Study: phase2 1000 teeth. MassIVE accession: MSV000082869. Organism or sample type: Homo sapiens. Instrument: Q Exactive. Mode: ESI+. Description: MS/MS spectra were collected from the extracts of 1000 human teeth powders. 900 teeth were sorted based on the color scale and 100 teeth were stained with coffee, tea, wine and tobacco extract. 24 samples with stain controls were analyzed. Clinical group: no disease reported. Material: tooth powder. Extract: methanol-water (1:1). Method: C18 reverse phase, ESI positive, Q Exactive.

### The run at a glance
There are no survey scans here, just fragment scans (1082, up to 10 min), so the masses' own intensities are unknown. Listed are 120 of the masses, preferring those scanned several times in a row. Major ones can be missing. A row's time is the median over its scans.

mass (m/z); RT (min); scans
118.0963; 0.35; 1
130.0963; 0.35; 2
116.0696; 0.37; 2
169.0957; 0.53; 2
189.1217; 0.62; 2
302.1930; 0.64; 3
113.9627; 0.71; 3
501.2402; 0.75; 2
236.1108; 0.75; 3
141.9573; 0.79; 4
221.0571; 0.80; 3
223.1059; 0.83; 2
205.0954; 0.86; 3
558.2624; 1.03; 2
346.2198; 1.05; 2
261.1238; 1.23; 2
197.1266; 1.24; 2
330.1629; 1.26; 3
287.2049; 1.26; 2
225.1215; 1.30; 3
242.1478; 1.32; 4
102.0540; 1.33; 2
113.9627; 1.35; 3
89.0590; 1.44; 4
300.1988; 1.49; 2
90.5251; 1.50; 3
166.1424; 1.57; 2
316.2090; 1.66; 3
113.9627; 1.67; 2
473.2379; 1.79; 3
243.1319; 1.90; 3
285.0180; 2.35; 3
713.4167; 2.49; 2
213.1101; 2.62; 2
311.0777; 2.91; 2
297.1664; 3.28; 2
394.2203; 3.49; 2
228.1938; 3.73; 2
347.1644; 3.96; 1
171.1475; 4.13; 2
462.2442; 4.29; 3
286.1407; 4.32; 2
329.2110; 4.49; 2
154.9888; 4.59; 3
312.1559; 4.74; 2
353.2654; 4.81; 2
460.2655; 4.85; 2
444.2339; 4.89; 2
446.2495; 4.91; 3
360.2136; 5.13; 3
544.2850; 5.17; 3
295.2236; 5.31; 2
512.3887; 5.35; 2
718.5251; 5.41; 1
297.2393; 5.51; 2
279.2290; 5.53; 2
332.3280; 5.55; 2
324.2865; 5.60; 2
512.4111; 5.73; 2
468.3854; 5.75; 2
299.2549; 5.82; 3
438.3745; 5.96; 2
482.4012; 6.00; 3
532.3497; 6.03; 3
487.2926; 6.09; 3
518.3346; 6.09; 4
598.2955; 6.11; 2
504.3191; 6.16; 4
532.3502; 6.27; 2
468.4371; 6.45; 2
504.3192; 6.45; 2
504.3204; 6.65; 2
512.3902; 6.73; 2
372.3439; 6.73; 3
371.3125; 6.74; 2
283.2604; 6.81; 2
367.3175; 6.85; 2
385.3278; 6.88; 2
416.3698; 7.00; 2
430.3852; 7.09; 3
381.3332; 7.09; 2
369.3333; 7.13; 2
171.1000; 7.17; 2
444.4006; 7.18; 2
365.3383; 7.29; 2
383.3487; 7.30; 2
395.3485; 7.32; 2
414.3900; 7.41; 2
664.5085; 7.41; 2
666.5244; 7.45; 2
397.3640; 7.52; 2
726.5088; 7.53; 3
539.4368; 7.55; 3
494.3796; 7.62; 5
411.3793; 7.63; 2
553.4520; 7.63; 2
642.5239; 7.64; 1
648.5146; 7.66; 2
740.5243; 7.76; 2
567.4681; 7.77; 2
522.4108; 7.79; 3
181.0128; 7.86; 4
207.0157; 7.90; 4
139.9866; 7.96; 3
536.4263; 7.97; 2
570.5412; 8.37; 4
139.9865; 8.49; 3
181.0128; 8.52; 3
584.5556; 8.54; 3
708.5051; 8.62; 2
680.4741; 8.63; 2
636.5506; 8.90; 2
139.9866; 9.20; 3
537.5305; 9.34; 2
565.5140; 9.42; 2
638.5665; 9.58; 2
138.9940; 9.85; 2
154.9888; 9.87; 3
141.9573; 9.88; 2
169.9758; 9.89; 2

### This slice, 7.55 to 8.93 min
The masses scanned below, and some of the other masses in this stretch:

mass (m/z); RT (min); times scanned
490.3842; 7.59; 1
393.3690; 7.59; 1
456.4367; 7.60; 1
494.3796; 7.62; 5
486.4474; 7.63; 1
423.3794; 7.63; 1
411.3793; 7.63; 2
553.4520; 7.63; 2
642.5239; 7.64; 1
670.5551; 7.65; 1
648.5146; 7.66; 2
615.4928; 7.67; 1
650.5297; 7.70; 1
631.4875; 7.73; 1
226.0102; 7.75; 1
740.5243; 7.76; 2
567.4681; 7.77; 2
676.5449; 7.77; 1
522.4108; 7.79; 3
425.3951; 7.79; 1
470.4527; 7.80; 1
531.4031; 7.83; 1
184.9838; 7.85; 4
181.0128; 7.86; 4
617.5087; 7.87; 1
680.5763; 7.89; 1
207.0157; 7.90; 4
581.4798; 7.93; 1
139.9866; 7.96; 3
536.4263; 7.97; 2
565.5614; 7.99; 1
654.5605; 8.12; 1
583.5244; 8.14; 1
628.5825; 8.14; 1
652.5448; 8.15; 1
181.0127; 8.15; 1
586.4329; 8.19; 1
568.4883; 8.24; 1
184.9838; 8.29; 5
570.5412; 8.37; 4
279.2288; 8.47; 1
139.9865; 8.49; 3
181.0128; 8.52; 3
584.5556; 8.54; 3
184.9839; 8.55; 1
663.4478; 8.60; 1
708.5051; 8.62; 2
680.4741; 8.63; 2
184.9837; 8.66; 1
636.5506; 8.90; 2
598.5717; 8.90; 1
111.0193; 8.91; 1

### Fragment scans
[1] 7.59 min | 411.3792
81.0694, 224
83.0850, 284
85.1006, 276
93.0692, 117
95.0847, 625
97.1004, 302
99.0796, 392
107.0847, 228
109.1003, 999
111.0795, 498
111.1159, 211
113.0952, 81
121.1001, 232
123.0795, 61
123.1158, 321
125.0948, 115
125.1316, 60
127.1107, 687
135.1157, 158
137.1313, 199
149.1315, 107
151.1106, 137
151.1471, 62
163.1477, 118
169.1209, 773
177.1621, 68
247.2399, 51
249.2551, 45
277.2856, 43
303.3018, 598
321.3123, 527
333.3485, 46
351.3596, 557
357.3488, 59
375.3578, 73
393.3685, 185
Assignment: Tentative composition C26H51O3+.
Assigned peaks:
81.0694 = C6H9+
83.0850 = C6H11+
85.1006 = C6H13+
93.0692 = C7H9+
95.0847 = C7H11+
97.1004 = C7H13+
99.0796 = C6H11O+
107.0847 = C8H11+
109.1003 = C8H13+
111.0795 = C7H11O+
111.1159 = C8H15+
113.0952 = C7H13O+
121.1001 = C9H13+
123.0795 = C8H11O+
123.1158 = C9H15+
125.0948 = C8H13O+
125.1316 = C9H17+
127.1107 = C8H15O+
135.1157 = C10H15+
137.1313 = C10H17+
149.1315 = C11H17+
151.1106 = C10H15O+
151.1471 = C11H19+
163.1477 = C12H19+
169.1209 = C10H17O2+
177.1621 = C13H21+
249.2551 = C18H33+ (C8H18O3 lost)
321.3123 = C22H41O+ (C4H10O2 lost)
333.3485 = C24H45+ (C2H6O3 lost)
351.3596 = C24H47O+ (C2H4O2 lost)
357.3488 = C26H45+ (3 H2O lost)
375.3578 = C26H47O+ (2 H2O lost)
393.3685 = C26H49O2+ (H2O lost)

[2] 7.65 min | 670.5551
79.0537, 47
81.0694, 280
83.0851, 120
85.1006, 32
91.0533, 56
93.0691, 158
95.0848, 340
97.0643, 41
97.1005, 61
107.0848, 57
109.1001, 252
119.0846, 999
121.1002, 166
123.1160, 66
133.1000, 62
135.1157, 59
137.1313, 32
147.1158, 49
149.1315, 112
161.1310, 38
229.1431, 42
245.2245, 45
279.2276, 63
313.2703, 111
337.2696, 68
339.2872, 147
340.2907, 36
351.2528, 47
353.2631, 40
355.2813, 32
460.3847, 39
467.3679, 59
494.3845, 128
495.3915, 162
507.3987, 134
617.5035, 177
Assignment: Tentative composition C39H76NO7+.
Assigned peaks:
79.0537 = C6H7+
81.0694 = C6H9+
83.0851 = C6H11+
91.0533 = C7H7+
93.0691 = C7H9+
95.0848 = C7H11+
97.0643 = C6H9O+
97.1005 = C7H13+
107.0848 = C8H11+
109.1001 = C8H13+
119.0846 = C9H11+
121.1002 = C9H13+
123.1160 = C9H15+
133.1000 = C10H13+
135.1157 = C10H15+
147.1158 = C11H15+
149.1315 = C11H17+
245.2245 = C18H29+
313.2703 = C19H37O3+
339.2872 = C21H39O3+
467.3679 = C28H51O5+

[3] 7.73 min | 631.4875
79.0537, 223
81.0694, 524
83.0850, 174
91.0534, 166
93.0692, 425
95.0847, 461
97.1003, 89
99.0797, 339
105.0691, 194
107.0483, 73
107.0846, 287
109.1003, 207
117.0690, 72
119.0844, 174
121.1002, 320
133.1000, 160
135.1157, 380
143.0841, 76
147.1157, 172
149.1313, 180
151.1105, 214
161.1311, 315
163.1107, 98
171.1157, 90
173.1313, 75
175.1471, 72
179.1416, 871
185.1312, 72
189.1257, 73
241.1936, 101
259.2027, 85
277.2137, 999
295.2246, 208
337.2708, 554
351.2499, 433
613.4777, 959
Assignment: Likely formula C39H66O6 ([M+H]+, ion C39H67O6+). Class: Glycerolipids.
Assigned peaks:
79.0537 = C6H7+
81.0694 = C6H9+
83.0850 = C6H11+
91.0534 = C7H7+
93.0692 = C7H9+
95.0847 = C7H11+
97.1003 = C7H13+
99.0797 = C6H11O+
105.0691 = C8H9+
107.0483 = C7H7O+
107.0846 = C8H11+
109.1003 = C8H13+
117.0690 = C9H9+
119.0844 = C9H11+
121.1002 = C9H13+
133.1000 = C10H13+
135.1157 = C10H15+
143.0841 = C11H11+
147.1157 = C11H15+
149.1313 = C11H17+
151.1105 = C10H15O+
161.1311 = C12H17+
163.1107 = C11H15O+
171.1157 = C13H15+
173.1313 = C13H17+
175.1471 = C13H19+
179.1416 = C12H19O+
185.1312 = C14H17+
189.1257 = C13H17O+
241.1936 = C18H25+
259.2027 = C18H27O+
277.2137 = C18H29O2+
295.2246 = C18H31O3+
337.2708 = C21H37O3+
351.2499 = C21H35O4+
613.4777 = C39H65O5+ (H2O lost)

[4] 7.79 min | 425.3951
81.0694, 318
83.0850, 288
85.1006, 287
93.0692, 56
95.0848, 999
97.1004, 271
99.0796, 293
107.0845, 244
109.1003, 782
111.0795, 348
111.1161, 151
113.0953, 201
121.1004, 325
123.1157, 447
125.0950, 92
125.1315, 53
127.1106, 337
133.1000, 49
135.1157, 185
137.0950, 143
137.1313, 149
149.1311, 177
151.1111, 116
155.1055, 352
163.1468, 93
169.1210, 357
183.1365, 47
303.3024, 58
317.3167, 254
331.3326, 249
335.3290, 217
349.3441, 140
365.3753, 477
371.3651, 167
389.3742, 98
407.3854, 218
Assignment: Likely formula C27H52O3 ([M+H]+, ion C27H53O3+).
Assigned peaks:
81.0694 = C6H9+
83.0850 = C6H11+
85.1006 = C6H13+
93.0692 = C7H9+
95.0848 = C7H11+
97.1004 = C7H13+
99.0796 = C6H11O+
107.0845 = C8H11+
109.1003 = C8H13+
111.0795 = C7H11O+
111.1161 = C8H15+
113.0953 = C7H13O+
121.1004 = C9H13+
123.1157 = C9H15+
125.0950 = C8H13O+
125.1315 = C9H17+
127.1106 = C8H15O+
133.1000 = C10H13+
135.1157 = C10H15+
137.0950 = C9H13O+
137.1313 = C10H17+
149.1311 = C11H17+
151.1111 = C10H15O+
155.1055 = C9H15O2+
163.1468 = C12H19+
169.1210 = C10H17O2+
183.1365 = C11H19O2+
331.3326 = C24H43+
335.3290 = C23H43O+ (C4H10O2 lost)
349.3441 = C24H45O+ (C3H8O2 lost)
365.3753 = C25H49O+ (C2H4O2 lost)
371.3651 = C27H47+ (3 H2O lost)
389.3742 = C27H49O+ (2 H2O lost)
407.3854 = C27H51O2+ (H2O lost)

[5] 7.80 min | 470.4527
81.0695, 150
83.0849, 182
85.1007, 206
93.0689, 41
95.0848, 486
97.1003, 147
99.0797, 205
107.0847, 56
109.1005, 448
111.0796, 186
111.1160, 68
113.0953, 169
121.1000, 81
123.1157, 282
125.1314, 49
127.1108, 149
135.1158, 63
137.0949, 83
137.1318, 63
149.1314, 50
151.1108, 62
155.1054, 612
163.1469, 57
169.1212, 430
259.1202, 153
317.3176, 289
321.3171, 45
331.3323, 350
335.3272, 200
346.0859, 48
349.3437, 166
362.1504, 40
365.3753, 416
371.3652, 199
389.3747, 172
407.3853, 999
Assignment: Likely formula C29H56O3 ([M+NH4]+, ion C29H60NO3+).
Assigned peaks:
81.0695 = C6H9+
83.0849 = C6H11+
85.1007 = C6H13+
93.0689 = C7H9+
95.0848 = C7H11+
97.1003 = C7H13+
99.0797 = C6H11O+
107.0847 = C8H11+
109.1005 = C8H13+
111.0796 = C7H11O+
111.1160 = C8H15+
113.0953 = C7H13O+
121.1000 = C9H13+
123.1157 = C9H15+
125.1314 = C9H17+
127.1108 = C8H15O+
135.1158 = C10H15+
137.0949 = C9H13O+
137.1318 = C10H17+
149.1314 = C11H17+
151.1108 = C10H15O+
155.1054 = C9H15O2+
163.1469 = C12H19+
169.1212 = C10H17O2+
365.3753 = C25H49O+ (C4H11NO2 lost)
371.3652 = C27H47+
389.3747 = C27H49O+
407.3853 = C27H51O2+

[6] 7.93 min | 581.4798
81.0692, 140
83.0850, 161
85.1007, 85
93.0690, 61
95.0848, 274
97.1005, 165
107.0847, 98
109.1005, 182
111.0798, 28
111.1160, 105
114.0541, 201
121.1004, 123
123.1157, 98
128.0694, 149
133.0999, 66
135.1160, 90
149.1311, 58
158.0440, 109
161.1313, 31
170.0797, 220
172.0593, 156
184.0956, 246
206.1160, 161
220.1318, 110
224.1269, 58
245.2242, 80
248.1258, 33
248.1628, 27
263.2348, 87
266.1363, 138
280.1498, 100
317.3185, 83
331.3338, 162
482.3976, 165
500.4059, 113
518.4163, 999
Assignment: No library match. Formula: undetermined. Fragments with one fitting formula: 172.0593 C7H10NO4+, 170.0797 C8H12NO3+, 149.1311 C11H17+, 135.1160 C10H15+, 133.0999 C10H13+, 128.0694 C6H10NO2+, 123.1157 C9H15+, 121.1004 C9H13+, 114.0541 C5H8NO2+, 111.1160 C8H15+, 109.1005 C8H13+, 107.0847 C8H11+, 97.1005 C7H13+, 95.0848 C7H11+, 93.0690 C7H9+, 85.1007 C6H13+, 83.0850 C6H11+, 81.0692 C6H9+.

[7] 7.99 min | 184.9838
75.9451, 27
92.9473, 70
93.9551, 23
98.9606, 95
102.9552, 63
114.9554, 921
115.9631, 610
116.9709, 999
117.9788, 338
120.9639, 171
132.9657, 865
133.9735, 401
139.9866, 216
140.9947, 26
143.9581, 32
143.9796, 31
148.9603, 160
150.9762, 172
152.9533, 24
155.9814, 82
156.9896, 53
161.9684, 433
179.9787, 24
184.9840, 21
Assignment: Likely inorganic or metal-containing ion.

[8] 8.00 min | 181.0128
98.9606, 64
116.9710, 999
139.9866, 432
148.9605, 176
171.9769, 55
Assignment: Likely inorganic or metal-containing ion.

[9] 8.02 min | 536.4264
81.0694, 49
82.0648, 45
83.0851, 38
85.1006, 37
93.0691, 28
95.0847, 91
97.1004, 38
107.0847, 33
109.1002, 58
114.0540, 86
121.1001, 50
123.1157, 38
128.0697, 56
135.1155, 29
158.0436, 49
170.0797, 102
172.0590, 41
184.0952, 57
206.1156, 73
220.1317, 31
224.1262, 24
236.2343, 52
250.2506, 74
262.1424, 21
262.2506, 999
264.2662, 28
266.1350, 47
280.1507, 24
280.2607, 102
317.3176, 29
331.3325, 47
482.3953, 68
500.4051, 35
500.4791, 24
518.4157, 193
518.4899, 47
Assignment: Tentatively the lipid Cer 32:4;O4 (C32H57NO5, [M+H]+).
Assigned peaks:
81.0694 = C6H9+
82.0648 = C5H8N+
95.0847 = C7H11+
109.1002 = C8H13+
114.0540 = C5H8NO2+
121.1001 = C9H13+
128.0697 = C6H10NO2+
158.0436 = C6H8NO4+
170.0797 = C8H12NO3+
172.0590 = C7H10NO4+
184.0952 = C9H14NO3+
206.1156 = C12H16NO2+
250.2506 = C17H32N+
262.2506 = C18H32N+
280.2607 = C18H34NO+
331.3325 = C24H43+
482.3953 = C32H52NO2+ (3 H2O lost)
518.4157 = C32H56NO4+ (H2O lost)

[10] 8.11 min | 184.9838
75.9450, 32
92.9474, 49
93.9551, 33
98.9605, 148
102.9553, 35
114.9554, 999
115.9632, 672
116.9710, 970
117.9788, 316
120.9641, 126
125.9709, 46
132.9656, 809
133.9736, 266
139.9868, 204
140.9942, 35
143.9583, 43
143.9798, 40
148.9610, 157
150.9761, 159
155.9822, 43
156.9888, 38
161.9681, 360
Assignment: Likely inorganic or metal-containing ion.

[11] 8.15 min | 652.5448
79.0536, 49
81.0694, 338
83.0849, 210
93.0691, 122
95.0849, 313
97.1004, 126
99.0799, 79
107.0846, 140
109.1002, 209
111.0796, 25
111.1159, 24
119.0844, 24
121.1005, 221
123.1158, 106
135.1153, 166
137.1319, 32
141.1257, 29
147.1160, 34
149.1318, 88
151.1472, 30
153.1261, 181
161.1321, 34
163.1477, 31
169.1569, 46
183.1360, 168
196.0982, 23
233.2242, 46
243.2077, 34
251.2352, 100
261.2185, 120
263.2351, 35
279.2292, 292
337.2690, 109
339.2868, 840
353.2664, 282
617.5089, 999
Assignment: Tentative composition C39H74NO6+.
Assigned peaks:
79.0536 = C6H7+
81.0694 = C6H9+
83.0849 = C6H11+
93.0691 = C7H9+
95.0849 = C7H11+
97.1004 = C7H13+
99.0799 = C6H11O+
107.0846 = C8H11+
109.1002 = C8H13+
121.1005 = C9H13+
123.1158 = C9H15+
135.1153 = C10H15+
149.1318 = C11H17+
153.1261 = C10H17O+
169.1569 = C11H21O+
183.1360 = C11H19O2+
233.2242 = C17H29+
251.2352 = C17H31O+
261.2185 = C18H29O+
279.2292 = C18H31O2+
339.2868 = C21H39O3+
353.2664 = C21H37O4+
617.5089 = C39H69O5+ (H2O + NH3 lost)

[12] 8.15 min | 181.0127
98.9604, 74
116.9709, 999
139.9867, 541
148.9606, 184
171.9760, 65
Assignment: Likely inorganic or metal-containing ion.

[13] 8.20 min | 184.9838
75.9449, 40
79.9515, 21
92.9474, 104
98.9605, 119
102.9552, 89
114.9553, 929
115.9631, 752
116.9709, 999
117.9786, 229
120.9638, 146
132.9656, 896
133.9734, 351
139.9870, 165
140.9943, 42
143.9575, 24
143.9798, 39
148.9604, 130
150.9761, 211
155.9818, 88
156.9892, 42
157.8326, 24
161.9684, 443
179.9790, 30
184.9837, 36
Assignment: Likely inorganic or metal-containing ion.

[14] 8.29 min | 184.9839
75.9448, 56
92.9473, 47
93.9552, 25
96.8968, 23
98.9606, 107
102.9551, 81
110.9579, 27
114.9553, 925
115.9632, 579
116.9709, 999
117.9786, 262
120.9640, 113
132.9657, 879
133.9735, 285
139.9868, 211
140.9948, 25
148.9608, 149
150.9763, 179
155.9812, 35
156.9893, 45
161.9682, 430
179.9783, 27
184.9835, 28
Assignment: Likely inorganic or metal-containing ion.

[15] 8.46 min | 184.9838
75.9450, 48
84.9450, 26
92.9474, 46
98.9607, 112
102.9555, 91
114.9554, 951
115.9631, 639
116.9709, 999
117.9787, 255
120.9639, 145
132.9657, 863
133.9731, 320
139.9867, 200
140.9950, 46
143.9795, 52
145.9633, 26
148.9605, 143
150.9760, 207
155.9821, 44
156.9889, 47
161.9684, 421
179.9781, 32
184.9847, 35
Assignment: Likely inorganic or metal-containing ion.

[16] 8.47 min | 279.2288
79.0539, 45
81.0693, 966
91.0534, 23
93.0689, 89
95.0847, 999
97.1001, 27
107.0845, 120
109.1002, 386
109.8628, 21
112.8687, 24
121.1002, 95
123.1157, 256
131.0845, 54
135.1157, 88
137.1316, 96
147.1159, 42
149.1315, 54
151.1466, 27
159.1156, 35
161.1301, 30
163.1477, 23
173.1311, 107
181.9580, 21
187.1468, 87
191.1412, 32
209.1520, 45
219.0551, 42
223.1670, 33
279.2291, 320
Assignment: Probably FA 18:3, C18H30O2, as [M+H]+.
Assigned peaks:
79.0539 = C6H7+
81.0693 = C6H9+ (C12H22O2 lost)
93.0689 = C7H9+ (C11H22O2 lost)
95.0847 = C7H11+ (C11H20O2 lost)
107.0845 = C8H11+ (C10H20O2 lost)
109.1002 = C8H13+ (C10H18O2 lost)
121.1002 = C9H13+ (C9H18O2 lost)
123.1157 = C9H15+ (C9H16O2 lost)
131.0845 = C10H11+
135.1157 = C10H15+ (C8H16O2 lost)
137.1316 = C10H17+ (C8H14O2 lost)
147.1159 = C11H15+ (C7H16O2 lost)
149.1315 = C11H17+ (C7H14O2 lost)
209.1520 = C13H21O2+ (C5H10 lost)
279.2291 = precursor

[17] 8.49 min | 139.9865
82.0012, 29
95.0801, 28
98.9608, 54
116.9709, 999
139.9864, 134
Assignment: Likely inorganic or metal-containing ion.

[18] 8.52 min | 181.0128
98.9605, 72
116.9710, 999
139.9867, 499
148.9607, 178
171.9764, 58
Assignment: Likely inorganic or metal-containing ion.

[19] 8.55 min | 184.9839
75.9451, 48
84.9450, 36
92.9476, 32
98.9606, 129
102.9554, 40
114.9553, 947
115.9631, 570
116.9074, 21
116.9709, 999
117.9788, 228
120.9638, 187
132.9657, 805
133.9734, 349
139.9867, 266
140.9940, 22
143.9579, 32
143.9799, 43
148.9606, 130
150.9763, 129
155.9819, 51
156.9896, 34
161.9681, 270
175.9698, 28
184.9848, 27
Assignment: Likely inorganic or metal-containing ion.

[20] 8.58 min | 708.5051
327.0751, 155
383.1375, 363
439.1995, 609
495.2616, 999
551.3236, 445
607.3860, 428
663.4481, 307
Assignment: Tentative composition C45H71ClNO3+. A better scan would help confirm this.
Assigned peaks:
327.0751 = C19H16ClO3+
383.1375 = C23H24ClO3+
439.1995 = C27H32ClO3+
495.2616 = C31H40ClO3+
551.3236 = C35H48ClO3+ (C10H23N lost)
607.3860 = C39H56ClO3+ (C6H15N lost)
663.4481 = C43H64ClO3+ (C2H7N lost)

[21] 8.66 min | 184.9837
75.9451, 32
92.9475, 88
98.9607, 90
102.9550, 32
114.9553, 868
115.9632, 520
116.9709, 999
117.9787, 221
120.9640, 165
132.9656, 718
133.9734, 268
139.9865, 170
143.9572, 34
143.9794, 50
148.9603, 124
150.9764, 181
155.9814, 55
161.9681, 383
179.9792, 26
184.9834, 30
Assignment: Likely inorganic or metal-containing ion.

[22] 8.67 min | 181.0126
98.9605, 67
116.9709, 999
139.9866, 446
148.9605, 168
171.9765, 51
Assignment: Likely inorganic or metal-containing ion.

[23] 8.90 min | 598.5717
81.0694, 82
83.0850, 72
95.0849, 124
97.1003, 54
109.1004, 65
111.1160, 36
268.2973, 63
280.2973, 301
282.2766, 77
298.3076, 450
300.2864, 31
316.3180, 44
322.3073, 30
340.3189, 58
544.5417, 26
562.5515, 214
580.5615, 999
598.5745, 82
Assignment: Tentatively the lipid Cer 37:0;O3 (C37H75NO4, [M+H]+).
Assigned peaks:
81.0694 = C6H9+
83.0850 = C6H11+
95.0849 = C7H11+
97.1003 = C7H13+
109.1004 = C8H13+
268.2973 = C18H38N+
280.2973 = C19H38N+
282.2766 = C18H36NO+
298.3076 = C19H40NO+
316.3180 = C19H42NO2+
340.3189 = C21H42NO2+
562.5515 = C37H72NO2+ (2 H2O lost)
580.5615 = C37H74NO3+ (H2O lost)
598.5745 = precursor

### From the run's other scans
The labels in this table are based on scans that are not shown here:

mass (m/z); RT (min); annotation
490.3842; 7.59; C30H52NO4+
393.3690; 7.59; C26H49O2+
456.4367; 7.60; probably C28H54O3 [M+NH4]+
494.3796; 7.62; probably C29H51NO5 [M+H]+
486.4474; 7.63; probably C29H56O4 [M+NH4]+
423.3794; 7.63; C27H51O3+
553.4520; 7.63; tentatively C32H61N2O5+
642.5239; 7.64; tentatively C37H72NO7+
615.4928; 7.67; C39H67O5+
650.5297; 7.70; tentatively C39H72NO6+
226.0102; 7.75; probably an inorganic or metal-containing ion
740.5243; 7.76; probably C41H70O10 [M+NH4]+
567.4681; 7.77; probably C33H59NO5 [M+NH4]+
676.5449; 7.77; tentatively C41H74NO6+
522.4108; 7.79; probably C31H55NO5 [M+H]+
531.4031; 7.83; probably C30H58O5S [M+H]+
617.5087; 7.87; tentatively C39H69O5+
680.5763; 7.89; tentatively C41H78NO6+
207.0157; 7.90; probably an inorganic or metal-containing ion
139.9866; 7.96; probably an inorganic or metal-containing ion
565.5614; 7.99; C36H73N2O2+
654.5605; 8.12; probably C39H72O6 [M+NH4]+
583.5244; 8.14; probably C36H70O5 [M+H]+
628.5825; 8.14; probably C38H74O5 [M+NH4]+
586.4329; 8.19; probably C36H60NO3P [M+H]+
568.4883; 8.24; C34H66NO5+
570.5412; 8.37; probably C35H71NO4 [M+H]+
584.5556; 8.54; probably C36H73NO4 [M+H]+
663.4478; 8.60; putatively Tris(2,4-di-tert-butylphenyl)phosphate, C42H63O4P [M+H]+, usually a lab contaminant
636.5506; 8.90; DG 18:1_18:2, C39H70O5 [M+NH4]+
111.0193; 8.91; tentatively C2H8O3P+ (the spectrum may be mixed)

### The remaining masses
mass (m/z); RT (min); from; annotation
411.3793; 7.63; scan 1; tentatively C26H51O3+
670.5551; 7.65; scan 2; tentatively C39H76NO7+
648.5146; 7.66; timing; probably [M+NH4]+ of the molecule that gives 631.4875 (C39H66O6)
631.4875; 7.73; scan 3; probably C39H66O6 [M+H]+
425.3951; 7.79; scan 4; probably C27H52O3 [M+H]+
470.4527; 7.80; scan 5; probably C29H56O3 [M+NH4]+
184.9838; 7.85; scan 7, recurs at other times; probably an inorganic or metal-containing ion (perhaps background, or a peak's tail)
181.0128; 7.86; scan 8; probably an inorganic or metal-containing ion
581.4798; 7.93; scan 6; not assigned
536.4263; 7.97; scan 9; tentatively Cer 32:4;O4, C32H57NO5 [M+H]+
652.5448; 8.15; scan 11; tentatively C39H74NO6+
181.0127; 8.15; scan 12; probably an inorganic or metal-containing ion
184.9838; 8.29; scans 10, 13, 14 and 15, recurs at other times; probably an inorganic or metal-containing ion (perhaps background, or a peak's tail)
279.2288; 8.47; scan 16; likely FA 18:3, C18H30O2 [M+H]+
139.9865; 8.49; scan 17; probably an inorganic or metal-containing ion
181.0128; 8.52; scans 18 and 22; probably an inorganic or metal-containing ion
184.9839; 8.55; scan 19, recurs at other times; probably an inorganic or metal-containing ion (perhaps background, or a peak's tail)
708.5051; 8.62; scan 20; tentatively C45H71ClNO3+
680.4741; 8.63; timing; probably [M+NH4]+ of the molecule that gives 663.4478 (putatively Tris(2,4-di-tert-butylphenyl)phosphate), usually a lab contaminant
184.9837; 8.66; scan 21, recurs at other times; probably an inorganic or metal-containing ion (perhaps background, or a peak's tail)
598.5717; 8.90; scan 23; tentatively Cer 37:0;O3, C37H75NO4 [M+H]+

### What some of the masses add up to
- At 7.73 min, 2 masses probably come from one molecule, C39H66O6: 631.4875 [M+H]+ and 648.5146 [M+NH4]+.
- At 8.60 min, 2 masses probably come from one molecule, putatively Tris(2,4-di-tert-butylphenyl)phosphate (C42H63O4P), usually a lab contaminant: 663.4478 [M+H]+ and 680.4741 [M+NH4]+.